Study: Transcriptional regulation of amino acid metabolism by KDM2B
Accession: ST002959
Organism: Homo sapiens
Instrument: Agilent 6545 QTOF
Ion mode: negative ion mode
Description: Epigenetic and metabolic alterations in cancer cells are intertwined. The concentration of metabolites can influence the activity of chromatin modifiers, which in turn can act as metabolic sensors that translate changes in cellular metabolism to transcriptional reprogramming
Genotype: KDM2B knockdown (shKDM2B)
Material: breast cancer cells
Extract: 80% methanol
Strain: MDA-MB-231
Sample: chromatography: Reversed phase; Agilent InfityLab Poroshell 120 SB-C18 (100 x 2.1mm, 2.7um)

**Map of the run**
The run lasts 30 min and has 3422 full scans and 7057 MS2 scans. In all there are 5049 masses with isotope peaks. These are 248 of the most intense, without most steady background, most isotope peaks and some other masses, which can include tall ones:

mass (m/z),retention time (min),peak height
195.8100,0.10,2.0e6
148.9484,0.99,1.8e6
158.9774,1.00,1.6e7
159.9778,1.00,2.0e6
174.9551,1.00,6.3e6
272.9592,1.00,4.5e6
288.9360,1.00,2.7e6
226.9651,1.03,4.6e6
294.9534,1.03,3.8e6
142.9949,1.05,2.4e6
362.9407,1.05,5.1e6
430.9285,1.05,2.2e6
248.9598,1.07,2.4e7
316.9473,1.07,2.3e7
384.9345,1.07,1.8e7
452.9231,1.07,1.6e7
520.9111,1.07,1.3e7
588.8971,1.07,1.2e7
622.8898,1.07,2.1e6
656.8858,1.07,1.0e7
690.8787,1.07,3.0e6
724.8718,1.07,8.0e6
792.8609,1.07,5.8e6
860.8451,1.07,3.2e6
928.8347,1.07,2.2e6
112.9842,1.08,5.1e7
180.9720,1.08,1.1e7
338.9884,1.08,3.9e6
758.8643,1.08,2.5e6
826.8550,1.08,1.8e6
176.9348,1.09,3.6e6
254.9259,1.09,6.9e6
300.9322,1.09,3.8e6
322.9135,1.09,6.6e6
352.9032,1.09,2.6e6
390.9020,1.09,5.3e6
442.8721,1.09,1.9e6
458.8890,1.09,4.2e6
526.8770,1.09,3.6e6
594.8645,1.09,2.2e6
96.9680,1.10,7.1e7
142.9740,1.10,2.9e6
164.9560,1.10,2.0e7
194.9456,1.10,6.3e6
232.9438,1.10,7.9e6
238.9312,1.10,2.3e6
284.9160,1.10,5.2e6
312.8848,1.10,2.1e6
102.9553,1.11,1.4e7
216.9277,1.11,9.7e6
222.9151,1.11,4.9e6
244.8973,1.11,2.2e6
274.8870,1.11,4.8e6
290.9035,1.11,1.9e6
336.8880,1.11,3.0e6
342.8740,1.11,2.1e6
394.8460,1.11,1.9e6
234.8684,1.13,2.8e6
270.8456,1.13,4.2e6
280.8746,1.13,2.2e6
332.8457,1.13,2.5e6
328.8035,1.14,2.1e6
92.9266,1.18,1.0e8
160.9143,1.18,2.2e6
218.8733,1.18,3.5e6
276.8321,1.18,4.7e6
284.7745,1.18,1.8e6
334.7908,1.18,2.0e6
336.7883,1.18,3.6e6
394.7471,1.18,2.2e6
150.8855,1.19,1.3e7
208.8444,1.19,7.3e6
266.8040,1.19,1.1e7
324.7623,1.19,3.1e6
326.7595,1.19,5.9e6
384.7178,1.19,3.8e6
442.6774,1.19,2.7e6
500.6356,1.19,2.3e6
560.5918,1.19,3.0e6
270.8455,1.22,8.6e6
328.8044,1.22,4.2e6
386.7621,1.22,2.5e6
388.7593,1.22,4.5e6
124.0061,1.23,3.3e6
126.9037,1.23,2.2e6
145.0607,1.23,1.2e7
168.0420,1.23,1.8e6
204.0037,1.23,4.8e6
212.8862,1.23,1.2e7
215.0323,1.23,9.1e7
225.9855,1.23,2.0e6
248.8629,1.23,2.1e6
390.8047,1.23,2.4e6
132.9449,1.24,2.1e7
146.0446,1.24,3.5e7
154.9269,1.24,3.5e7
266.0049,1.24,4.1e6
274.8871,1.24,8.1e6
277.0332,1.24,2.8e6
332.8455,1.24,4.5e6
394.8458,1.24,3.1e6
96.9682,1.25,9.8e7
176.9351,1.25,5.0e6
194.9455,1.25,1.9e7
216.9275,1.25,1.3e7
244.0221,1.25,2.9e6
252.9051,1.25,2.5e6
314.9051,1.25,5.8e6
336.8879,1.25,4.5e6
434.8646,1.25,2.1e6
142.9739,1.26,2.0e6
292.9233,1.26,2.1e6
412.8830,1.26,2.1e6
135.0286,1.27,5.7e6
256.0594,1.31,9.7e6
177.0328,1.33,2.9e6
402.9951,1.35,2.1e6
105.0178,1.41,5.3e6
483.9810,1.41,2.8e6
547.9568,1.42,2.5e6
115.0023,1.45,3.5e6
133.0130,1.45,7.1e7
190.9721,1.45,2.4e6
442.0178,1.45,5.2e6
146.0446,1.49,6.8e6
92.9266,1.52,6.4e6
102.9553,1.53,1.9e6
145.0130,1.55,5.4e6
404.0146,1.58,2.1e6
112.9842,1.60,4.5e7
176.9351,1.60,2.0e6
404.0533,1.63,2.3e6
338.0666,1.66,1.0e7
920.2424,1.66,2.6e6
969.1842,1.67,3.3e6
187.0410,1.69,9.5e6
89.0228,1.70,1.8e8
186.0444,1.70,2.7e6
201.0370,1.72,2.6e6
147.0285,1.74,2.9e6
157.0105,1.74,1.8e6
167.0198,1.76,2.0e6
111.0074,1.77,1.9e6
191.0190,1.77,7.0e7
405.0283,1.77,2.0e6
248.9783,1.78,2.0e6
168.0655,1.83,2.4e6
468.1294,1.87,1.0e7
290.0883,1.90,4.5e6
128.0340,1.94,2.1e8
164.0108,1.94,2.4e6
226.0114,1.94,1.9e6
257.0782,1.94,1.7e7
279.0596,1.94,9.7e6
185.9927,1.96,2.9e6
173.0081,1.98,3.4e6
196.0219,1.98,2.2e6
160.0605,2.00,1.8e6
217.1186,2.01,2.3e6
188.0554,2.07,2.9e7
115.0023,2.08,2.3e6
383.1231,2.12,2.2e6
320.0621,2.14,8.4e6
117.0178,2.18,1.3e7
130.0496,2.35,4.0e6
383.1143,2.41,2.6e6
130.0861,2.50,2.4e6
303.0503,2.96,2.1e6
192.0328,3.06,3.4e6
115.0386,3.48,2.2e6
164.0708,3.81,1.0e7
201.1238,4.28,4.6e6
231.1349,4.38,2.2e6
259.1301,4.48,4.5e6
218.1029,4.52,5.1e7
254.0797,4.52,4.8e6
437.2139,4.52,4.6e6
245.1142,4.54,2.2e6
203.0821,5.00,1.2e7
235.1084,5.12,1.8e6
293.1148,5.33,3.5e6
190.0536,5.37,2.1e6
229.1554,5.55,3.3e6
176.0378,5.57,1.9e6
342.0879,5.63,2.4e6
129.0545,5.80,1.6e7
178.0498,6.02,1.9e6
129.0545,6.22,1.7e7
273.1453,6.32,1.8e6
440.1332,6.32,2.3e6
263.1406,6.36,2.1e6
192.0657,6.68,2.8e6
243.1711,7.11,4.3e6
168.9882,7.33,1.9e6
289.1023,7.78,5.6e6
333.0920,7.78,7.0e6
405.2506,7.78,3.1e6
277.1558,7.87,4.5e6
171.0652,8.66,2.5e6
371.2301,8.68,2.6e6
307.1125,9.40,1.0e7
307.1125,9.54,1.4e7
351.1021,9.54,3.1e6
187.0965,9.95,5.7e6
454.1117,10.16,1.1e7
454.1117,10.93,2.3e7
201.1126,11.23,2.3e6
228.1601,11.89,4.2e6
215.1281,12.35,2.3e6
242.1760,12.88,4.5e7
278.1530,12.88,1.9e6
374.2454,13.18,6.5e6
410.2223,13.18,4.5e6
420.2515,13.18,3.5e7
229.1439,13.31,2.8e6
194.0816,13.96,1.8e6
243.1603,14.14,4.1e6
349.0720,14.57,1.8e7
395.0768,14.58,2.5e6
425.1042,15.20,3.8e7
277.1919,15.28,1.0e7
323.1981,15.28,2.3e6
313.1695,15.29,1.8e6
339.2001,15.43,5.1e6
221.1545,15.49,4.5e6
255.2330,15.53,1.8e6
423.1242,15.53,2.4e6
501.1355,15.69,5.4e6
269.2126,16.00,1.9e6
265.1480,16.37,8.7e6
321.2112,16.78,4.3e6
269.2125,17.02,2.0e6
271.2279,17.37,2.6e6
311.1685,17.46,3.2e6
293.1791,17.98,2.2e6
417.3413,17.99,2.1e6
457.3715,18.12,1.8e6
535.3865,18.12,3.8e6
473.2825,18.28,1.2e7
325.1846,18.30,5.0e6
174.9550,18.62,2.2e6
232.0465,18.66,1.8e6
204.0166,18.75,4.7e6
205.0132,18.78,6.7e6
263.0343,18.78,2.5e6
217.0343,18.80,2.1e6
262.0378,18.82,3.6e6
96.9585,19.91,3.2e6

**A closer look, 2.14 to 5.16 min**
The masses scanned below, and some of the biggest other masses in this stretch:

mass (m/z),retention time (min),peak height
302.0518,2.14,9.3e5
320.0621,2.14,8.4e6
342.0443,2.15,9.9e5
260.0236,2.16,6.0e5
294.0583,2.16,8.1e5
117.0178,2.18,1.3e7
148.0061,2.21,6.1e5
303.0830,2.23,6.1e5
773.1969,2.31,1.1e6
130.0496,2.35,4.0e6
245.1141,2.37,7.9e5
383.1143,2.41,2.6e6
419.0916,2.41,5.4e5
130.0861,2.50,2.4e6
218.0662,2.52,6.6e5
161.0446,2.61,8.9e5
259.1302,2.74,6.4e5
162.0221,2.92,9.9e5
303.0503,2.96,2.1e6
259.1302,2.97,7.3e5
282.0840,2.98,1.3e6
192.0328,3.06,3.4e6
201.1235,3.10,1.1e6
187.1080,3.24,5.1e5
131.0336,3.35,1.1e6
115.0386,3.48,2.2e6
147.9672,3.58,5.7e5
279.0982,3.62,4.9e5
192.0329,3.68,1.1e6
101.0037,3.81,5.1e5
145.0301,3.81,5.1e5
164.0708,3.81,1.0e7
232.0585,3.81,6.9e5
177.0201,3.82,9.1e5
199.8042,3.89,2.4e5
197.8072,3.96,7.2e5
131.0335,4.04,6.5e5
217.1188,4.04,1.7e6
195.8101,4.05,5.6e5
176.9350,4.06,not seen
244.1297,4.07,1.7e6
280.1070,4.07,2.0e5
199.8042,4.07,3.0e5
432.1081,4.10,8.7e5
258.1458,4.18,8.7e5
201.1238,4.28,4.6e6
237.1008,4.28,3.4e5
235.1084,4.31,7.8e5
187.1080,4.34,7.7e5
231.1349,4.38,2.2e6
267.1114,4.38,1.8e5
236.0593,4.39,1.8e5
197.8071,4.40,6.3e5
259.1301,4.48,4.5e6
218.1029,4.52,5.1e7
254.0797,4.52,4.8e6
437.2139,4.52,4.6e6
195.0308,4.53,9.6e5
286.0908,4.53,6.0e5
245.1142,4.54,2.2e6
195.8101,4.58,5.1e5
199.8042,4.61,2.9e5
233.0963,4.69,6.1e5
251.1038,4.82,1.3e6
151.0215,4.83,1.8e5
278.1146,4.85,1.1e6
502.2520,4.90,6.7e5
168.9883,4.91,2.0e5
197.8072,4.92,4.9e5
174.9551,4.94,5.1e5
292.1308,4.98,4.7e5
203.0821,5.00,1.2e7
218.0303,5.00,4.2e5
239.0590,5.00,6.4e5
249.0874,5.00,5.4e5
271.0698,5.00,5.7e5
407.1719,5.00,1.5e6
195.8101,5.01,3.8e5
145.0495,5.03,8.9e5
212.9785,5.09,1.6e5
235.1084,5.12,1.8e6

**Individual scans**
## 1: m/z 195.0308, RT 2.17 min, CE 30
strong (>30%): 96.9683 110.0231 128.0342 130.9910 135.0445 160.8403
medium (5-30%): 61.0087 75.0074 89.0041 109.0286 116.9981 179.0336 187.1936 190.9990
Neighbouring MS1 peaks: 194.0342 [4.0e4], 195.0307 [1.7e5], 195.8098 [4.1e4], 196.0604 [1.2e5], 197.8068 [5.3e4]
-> Neutral losses: C3H2O3 to 109.0286.

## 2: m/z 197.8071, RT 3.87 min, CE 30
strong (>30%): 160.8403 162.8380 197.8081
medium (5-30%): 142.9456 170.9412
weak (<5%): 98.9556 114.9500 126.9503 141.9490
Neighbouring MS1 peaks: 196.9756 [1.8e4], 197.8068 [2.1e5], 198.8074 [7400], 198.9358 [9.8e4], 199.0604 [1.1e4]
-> Reads as inorganic or metal-containing ion.

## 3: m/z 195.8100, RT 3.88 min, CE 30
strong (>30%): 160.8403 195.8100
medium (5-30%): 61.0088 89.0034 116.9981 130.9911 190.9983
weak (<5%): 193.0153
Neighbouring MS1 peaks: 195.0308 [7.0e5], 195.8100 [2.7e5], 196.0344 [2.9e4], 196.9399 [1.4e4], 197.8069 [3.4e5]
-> Reads as inorganic or metal-containing ion. The spectrum may be mixed.

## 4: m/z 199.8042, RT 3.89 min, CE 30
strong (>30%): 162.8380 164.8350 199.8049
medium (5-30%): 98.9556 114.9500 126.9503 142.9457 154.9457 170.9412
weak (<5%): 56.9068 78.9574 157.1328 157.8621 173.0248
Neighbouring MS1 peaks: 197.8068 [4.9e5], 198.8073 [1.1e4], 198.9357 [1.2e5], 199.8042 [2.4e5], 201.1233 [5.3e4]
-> Reads as inorganic or metal-containing ion.

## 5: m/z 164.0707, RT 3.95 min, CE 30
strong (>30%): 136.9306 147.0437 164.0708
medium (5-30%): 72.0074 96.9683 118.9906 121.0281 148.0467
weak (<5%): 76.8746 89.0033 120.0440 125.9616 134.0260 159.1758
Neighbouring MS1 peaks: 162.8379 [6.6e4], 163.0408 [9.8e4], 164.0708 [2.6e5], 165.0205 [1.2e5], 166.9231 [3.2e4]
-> C9H10NO2-; most likely C9H11NO2 as [M-H]-. No structure assigned.
Assigned peaks: 121.0281 C7H5O2- (loss of C2H5N); 147.0437 C9H7O2- (loss of NH3); 164.0708 C9H10NO2- (precursor)
Ranked candidates for C9H11NO2 [M-H]-: Phenylalanine, NC(Cc1ccccc1)C(=O)O, p=0.27; not listed, p=0.73

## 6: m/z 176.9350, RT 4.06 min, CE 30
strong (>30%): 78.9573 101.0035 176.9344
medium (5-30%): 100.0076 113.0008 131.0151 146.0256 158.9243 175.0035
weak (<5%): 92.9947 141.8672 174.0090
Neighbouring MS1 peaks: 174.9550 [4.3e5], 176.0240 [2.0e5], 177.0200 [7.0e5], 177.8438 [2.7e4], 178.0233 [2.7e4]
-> Neutral losses: H2O to 158.9243, H3PO4 to 78.9573.

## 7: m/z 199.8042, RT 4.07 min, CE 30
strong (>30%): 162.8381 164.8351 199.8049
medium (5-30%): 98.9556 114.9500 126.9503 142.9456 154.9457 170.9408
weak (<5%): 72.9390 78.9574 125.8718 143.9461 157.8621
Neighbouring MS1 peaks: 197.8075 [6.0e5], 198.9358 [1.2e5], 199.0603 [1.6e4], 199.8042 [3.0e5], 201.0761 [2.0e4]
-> Reads as inorganic or metal-containing ion.

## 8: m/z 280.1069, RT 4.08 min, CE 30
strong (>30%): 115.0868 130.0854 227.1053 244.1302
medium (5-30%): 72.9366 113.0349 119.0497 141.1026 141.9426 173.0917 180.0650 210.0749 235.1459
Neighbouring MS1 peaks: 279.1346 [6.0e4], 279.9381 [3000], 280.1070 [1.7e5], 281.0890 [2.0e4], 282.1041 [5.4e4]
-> C10H19ClN3O4-; most likely C10H19N3O4 as [M+Cl]-. No structure assigned. This ion alone may not settle the call.
Assigned peaks: 113.0349 C4H5N2O2- (loss of C6H14ClNO2); 115.0868 C5H11N2O- (loss of C5H8ClNO3); 119.0497 C8H7O-; 130.0854 C6H12NO2- (loss of C4H7ClN2O2); 141.1026 C7H13N2O- (loss of C3H6ClNO3); 173.0917 C7H13N2O3- (loss of C3H6ClNO)

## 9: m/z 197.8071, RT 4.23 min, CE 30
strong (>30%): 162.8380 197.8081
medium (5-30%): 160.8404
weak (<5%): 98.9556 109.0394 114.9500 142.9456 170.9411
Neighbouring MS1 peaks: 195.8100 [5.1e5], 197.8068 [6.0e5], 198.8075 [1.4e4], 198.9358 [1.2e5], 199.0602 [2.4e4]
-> Reads as inorganic or metal-containing ion.

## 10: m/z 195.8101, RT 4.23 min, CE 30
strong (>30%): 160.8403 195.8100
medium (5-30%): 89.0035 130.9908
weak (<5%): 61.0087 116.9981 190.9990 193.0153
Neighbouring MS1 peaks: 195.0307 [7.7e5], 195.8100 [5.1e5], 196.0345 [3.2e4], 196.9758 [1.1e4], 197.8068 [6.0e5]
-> Reads as inorganic or metal-containing ion. The spectrum may be mixed.

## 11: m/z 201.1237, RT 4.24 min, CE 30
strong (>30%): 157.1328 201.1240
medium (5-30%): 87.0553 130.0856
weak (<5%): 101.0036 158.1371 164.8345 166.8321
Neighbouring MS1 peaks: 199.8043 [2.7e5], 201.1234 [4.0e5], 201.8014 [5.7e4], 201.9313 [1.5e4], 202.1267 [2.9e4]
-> Tentatively Ala-Leu, CC(C)CC(NC(=O)C(C)N)C(=O)O or a related isomer (C9H18N2O3, [M-H]-).
Assigned peaks: 87.0553 C3H7N2O- (loss of C6H10O2); 130.0856 C6H12NO2- (loss of C3H5NO); 157.1328 C8H17N2O- (loss of CO2); 201.1240 C9H17N2O3- (precursor)

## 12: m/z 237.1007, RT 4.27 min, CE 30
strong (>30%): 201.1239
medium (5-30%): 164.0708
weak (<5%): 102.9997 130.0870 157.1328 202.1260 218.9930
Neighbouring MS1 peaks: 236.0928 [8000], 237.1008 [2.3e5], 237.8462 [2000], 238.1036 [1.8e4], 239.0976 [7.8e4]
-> Appears at about the same time as scan 11, and together they fit one molecule, C9H18N2O3, as [M-H]- there and [M+Cl]- here. That would make the ion C9H18ClN2O3-.

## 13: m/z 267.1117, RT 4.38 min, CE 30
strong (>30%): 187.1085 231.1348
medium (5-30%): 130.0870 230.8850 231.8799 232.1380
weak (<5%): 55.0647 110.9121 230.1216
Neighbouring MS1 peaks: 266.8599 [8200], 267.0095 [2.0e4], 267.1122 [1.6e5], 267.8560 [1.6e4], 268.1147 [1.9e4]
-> The ion is C10H20ClN2O4-. This ion alone may not settle the call.

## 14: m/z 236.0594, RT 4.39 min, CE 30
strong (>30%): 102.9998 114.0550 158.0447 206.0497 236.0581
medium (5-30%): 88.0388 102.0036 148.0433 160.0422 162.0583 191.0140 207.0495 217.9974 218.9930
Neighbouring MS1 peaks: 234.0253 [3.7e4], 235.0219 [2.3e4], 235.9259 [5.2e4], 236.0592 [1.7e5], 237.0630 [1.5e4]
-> Neutral losses: C2H2O3 to 162.0583.

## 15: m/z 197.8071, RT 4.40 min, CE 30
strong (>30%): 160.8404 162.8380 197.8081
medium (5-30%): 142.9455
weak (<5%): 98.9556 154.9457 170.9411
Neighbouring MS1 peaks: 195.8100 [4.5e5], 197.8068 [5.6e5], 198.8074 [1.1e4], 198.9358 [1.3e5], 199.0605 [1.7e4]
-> Reads as inorganic or metal-containing ion.

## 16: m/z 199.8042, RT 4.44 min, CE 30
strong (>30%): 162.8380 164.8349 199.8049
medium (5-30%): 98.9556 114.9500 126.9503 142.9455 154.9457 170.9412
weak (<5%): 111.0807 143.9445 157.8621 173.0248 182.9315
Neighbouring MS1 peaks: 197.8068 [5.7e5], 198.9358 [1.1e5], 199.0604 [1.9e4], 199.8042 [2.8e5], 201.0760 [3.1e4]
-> Reads as inorganic or metal-containing ion.

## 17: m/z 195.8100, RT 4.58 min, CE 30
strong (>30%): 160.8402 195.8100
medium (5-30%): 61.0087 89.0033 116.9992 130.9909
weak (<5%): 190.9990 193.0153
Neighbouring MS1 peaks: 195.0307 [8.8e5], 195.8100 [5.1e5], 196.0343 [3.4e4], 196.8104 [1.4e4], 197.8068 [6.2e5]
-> Reads as inorganic or metal-containing ion. The spectrum may be mixed.

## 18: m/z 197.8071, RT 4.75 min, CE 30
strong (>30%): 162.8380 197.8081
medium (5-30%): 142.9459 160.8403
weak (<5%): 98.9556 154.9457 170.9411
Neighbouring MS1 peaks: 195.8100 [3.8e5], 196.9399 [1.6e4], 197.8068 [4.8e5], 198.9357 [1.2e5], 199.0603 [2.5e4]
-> Reads as inorganic or metal-containing ion.

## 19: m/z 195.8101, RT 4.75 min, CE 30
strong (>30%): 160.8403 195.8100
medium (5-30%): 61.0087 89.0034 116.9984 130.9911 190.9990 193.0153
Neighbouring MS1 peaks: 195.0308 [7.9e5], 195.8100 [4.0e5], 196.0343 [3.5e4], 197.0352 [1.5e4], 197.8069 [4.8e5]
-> Reads as inorganic or metal-containing ion. The spectrum may be mixed.

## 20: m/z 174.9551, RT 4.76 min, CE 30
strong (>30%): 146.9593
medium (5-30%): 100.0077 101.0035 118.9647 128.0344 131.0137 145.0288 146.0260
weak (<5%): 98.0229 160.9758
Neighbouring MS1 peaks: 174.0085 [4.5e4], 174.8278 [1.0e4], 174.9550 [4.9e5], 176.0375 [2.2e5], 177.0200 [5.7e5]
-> Neutral losses: CO to 146.9593.

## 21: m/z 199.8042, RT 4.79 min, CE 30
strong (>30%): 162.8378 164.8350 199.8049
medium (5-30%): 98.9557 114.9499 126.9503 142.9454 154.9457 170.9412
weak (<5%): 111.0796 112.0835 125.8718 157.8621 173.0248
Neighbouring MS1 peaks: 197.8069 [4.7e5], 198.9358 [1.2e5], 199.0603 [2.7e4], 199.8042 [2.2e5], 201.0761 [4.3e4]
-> Reads as inorganic or metal-containing ion.

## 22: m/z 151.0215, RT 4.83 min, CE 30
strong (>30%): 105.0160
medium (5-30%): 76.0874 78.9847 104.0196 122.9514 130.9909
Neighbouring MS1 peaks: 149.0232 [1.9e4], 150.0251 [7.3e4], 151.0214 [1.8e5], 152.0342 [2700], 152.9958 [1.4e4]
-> Neutral losses: CH2O2 to 105.0160.

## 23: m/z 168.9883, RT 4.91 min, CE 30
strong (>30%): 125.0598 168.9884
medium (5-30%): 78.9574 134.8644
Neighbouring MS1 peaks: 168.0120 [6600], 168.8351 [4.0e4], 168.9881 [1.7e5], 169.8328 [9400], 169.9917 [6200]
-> Reads as inorganic or metal-containing ion. A better scan would help confirm this.

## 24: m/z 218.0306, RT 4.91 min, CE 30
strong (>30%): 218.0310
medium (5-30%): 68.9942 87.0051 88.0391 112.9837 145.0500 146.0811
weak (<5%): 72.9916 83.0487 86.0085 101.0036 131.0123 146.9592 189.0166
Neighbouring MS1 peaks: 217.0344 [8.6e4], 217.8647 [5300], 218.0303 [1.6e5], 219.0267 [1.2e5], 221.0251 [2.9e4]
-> No annotation.

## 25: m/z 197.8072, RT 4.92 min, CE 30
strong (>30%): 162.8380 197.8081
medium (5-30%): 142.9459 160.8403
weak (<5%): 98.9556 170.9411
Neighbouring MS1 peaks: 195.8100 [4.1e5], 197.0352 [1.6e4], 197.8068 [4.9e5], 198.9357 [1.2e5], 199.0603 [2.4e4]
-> Reads as inorganic or metal-containing ion.

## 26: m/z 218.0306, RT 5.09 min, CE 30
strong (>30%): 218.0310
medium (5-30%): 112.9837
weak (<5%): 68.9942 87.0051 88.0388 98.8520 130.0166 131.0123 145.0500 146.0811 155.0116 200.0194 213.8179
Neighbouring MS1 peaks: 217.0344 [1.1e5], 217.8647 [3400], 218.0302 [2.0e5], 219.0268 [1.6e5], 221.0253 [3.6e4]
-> Neutral losses: H2O to 200.0194.

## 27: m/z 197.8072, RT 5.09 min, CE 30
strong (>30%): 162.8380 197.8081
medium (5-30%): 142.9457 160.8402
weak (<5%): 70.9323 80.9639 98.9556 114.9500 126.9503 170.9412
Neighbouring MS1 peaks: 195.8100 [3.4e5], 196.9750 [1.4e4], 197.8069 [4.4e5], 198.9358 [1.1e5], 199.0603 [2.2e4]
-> Reads as inorganic or metal-containing ion.

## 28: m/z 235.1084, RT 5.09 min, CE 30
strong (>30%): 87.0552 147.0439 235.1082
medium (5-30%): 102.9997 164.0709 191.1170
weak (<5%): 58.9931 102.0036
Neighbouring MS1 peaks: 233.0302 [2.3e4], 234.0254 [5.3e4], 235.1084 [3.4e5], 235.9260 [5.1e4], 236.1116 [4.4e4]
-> Level 2: Ala-phe | C12H16N2O3 | [M-H]- | CC(N)C(=O)NC(Cc1ccccc1)C(=O)O.
Assigned peaks: 87.0552 C3H7N2O- (loss of C9H8O2); 147.0439 C9H7O2- (piece *C(Cc1ccccc1)C(=O)O); 164.0709 C9H10NO2- (piece *NC(Cc1ccccc1)C(=O)O); 191.1170 C11H15N2O- (loss of CO2); 235.1082 C12H15N2O3- (precursor)

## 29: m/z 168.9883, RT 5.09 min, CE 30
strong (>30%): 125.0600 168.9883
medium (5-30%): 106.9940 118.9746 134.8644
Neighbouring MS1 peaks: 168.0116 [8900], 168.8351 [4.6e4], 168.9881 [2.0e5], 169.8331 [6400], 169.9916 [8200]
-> Reads as inorganic or metal-containing ion. A better scan would help confirm this.

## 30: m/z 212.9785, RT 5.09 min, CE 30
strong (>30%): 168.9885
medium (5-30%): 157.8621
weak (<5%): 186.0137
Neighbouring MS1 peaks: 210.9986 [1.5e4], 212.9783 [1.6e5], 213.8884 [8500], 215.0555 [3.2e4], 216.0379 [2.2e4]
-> [M-H]- of C4HF7O2, probably PFBA, O=C(O)C(F)(F)C(F)(F)C(F)(F)F.
Assigned peaks: 168.9885 C3F7- (loss of CO2)
Ranked candidates for C4HF7O2 [M-H]-: PFBA, O=C(O)C(F)(F)C(F)(F)C(F)(F)F, p=0.71; not listed, p=0.29

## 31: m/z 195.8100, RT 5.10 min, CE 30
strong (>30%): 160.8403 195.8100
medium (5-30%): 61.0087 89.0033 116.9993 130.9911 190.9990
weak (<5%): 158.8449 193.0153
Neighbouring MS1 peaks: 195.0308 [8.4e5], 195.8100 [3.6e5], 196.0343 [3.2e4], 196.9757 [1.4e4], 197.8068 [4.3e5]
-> Reads as inorganic or metal-containing ion. The spectrum may be mixed.

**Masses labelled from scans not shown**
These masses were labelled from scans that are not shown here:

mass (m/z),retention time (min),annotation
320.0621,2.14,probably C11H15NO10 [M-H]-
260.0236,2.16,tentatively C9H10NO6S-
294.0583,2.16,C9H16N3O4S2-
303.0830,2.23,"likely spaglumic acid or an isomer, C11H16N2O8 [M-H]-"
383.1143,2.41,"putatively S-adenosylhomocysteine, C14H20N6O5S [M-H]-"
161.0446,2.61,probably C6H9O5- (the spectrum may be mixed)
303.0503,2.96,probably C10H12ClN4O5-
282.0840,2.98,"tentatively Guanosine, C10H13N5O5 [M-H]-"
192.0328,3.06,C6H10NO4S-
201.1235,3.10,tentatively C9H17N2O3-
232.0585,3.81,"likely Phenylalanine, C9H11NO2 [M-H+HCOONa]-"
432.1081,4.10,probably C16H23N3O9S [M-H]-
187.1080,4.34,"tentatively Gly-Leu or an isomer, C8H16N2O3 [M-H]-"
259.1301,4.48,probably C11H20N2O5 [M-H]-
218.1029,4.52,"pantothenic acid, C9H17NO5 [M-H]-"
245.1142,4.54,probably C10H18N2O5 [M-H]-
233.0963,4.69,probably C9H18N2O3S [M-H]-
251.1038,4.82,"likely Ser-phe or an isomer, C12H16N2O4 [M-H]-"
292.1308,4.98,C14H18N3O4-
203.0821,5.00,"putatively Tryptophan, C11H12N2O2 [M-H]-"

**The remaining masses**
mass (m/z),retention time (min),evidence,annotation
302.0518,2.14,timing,probably [M-H-H2O]- of the molecule that gives 320.0621 (C11H15NO10)
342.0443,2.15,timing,probably [M+Na-2H]- of the molecule that gives 320.0621 (C11H15NO10)
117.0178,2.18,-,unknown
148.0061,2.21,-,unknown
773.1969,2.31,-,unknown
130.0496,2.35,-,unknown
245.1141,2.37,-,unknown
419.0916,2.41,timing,probably [M+Cl]- of the molecule that gives 383.1143 (putatively S-adenosylhomocysteine)
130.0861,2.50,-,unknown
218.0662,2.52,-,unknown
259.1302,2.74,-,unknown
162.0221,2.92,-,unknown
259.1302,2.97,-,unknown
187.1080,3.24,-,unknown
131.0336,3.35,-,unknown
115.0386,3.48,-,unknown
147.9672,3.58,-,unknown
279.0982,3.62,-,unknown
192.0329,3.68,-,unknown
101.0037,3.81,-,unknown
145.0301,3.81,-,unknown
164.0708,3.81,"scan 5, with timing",probably [M-H]- of the molecule that gives 232.0585 (likely Phenylalanine)
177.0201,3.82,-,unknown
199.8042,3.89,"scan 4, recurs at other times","probably an inorganic or metal-containing ion (perhaps background, or a peak's tail)"
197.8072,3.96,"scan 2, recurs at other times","probably an inorganic or metal-containing ion (perhaps background, or a peak's tail)"
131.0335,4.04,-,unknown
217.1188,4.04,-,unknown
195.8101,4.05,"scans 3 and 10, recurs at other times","probably an inorganic or metal-containing ion (perhaps background, or a peak's tail)"
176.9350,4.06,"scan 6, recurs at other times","unknown (perhaps background, or a peak's tail)"
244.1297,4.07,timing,probably [M-H]- of the molecule that gives 280.1070 (C10H19N3O4)
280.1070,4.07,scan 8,probably C10H19N3O4 [M+Cl]-
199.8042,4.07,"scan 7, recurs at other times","probably an inorganic or metal-containing ion (perhaps background, or a peak's tail)"
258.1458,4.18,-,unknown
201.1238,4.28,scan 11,"tentatively Ala-Leu or an isomer, C9H18N2O3 [M-H]-"
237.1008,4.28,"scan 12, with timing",probably [M+Cl]- of the molecule that gives 201.1238 (tentatively Ala-Leu or an isomer)
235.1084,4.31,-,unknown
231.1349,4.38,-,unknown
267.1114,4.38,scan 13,probably C10H20ClN2O4-
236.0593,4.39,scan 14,unknown
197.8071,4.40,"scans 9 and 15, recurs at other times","probably an inorganic or metal-containing ion (perhaps background, or a peak's tail)"
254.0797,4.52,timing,probably [M+Cl]- of the molecule that gives 218.1029 (pantothenic acid)
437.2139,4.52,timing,probably [2M-H]- of the molecule that gives 218.1029 (pantothenic acid)
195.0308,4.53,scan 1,unknown
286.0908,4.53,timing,probably [M-H+HCOONa]- of the molecule that gives 218.1029 (pantothenic acid)
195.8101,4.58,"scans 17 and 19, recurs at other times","probably an inorganic or metal-containing ion (perhaps background, or a peak's tail)"
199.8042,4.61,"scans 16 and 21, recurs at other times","probably an inorganic or metal-containing ion (perhaps background, or a peak's tail)"
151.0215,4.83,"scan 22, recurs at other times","unknown (perhaps background, or a peak's tail)"
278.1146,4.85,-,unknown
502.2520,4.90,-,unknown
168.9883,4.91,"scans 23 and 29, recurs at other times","probably an inorganic or metal-containing ion (perhaps background, or a peak's tail)"
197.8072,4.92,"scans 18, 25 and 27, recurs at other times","probably an inorganic or metal-containing ion (perhaps background, or a peak's tail)"
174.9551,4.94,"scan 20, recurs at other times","unknown (perhaps background, or a peak's tail)"
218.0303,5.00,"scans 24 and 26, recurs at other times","unknown (perhaps background, or a peak's tail)"
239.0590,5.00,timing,probably [M+Cl]- of the molecule that gives 203.0821 (putatively Tryptophan)
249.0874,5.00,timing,probably [M+HCOO]- of the molecule that gives 203.0821 (putatively Tryptophan)
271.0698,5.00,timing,probably [M-H+HCOONa]- of the molecule that gives 203.0821 (putatively Tryptophan)
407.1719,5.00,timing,probably [2M-H]- of the molecule that gives 203.0821 (putatively Tryptophan)
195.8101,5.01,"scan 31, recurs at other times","probably an inorganic or metal-containing ion (perhaps background, or a peak's tail)"
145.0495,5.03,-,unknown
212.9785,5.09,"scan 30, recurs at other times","likely PFBA, C4HF7O2 [M-H]-, usually a lab contaminant (perhaps background, or a peak's tail)"
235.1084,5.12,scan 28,"putatively Ala-phe, C12H16N2O3 [M-H]-"

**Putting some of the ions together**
- At 2.14 min, 3 masses probably come from one molecule, C11H15NO10: 320.0621 [M-H]-, 342.0443 [M+Na-2H]- and 302.0518 [M-H-H2O]-.
- At 2.41 min, 2 masses probably come from one molecule, putatively S-adenosylhomocysteine (C14H20N6O5S): 383.1143 [M-H]- and 419.0916 [M+Cl]-.
- At 3.81 min, 2 masses probably come from one molecule, likely Phenylalanine (C9H11NO2): 232.0585 [M-H+HCOONa]- and 164.0708 [M-H]-.
- At 4.07 min, 2 masses probably come from one molecule, C10H19N3O4: 280.1070 [M+Cl]- and 244.1297 [M-H]-.
- At 4.28 min, 2 masses probably come from one molecule, tentatively Ala-Leu or an isomer (C9H18N2O3): 201.1238 [M-H]- and 237.1008 [M+Cl]-.
- At 4.52 min, 4 masses probably come from one molecule, pantothenic acid (C9H17NO5): 218.1029 [M-H]-, 254.0797 [M+Cl]-, 286.0908 [M-H+HCOONa]- and 437.2139 [2M-H]-.
- At 5.00 min, 5 masses probably come from one molecule, putatively Tryptophan (C11H12N2O2): 203.0821 [M-H]-, 249.0874 [M+HCOO]-, 239.0590 [M+Cl]-, 271.0698 [M-H+HCOONa]- and 407.1719 [2M-H]-.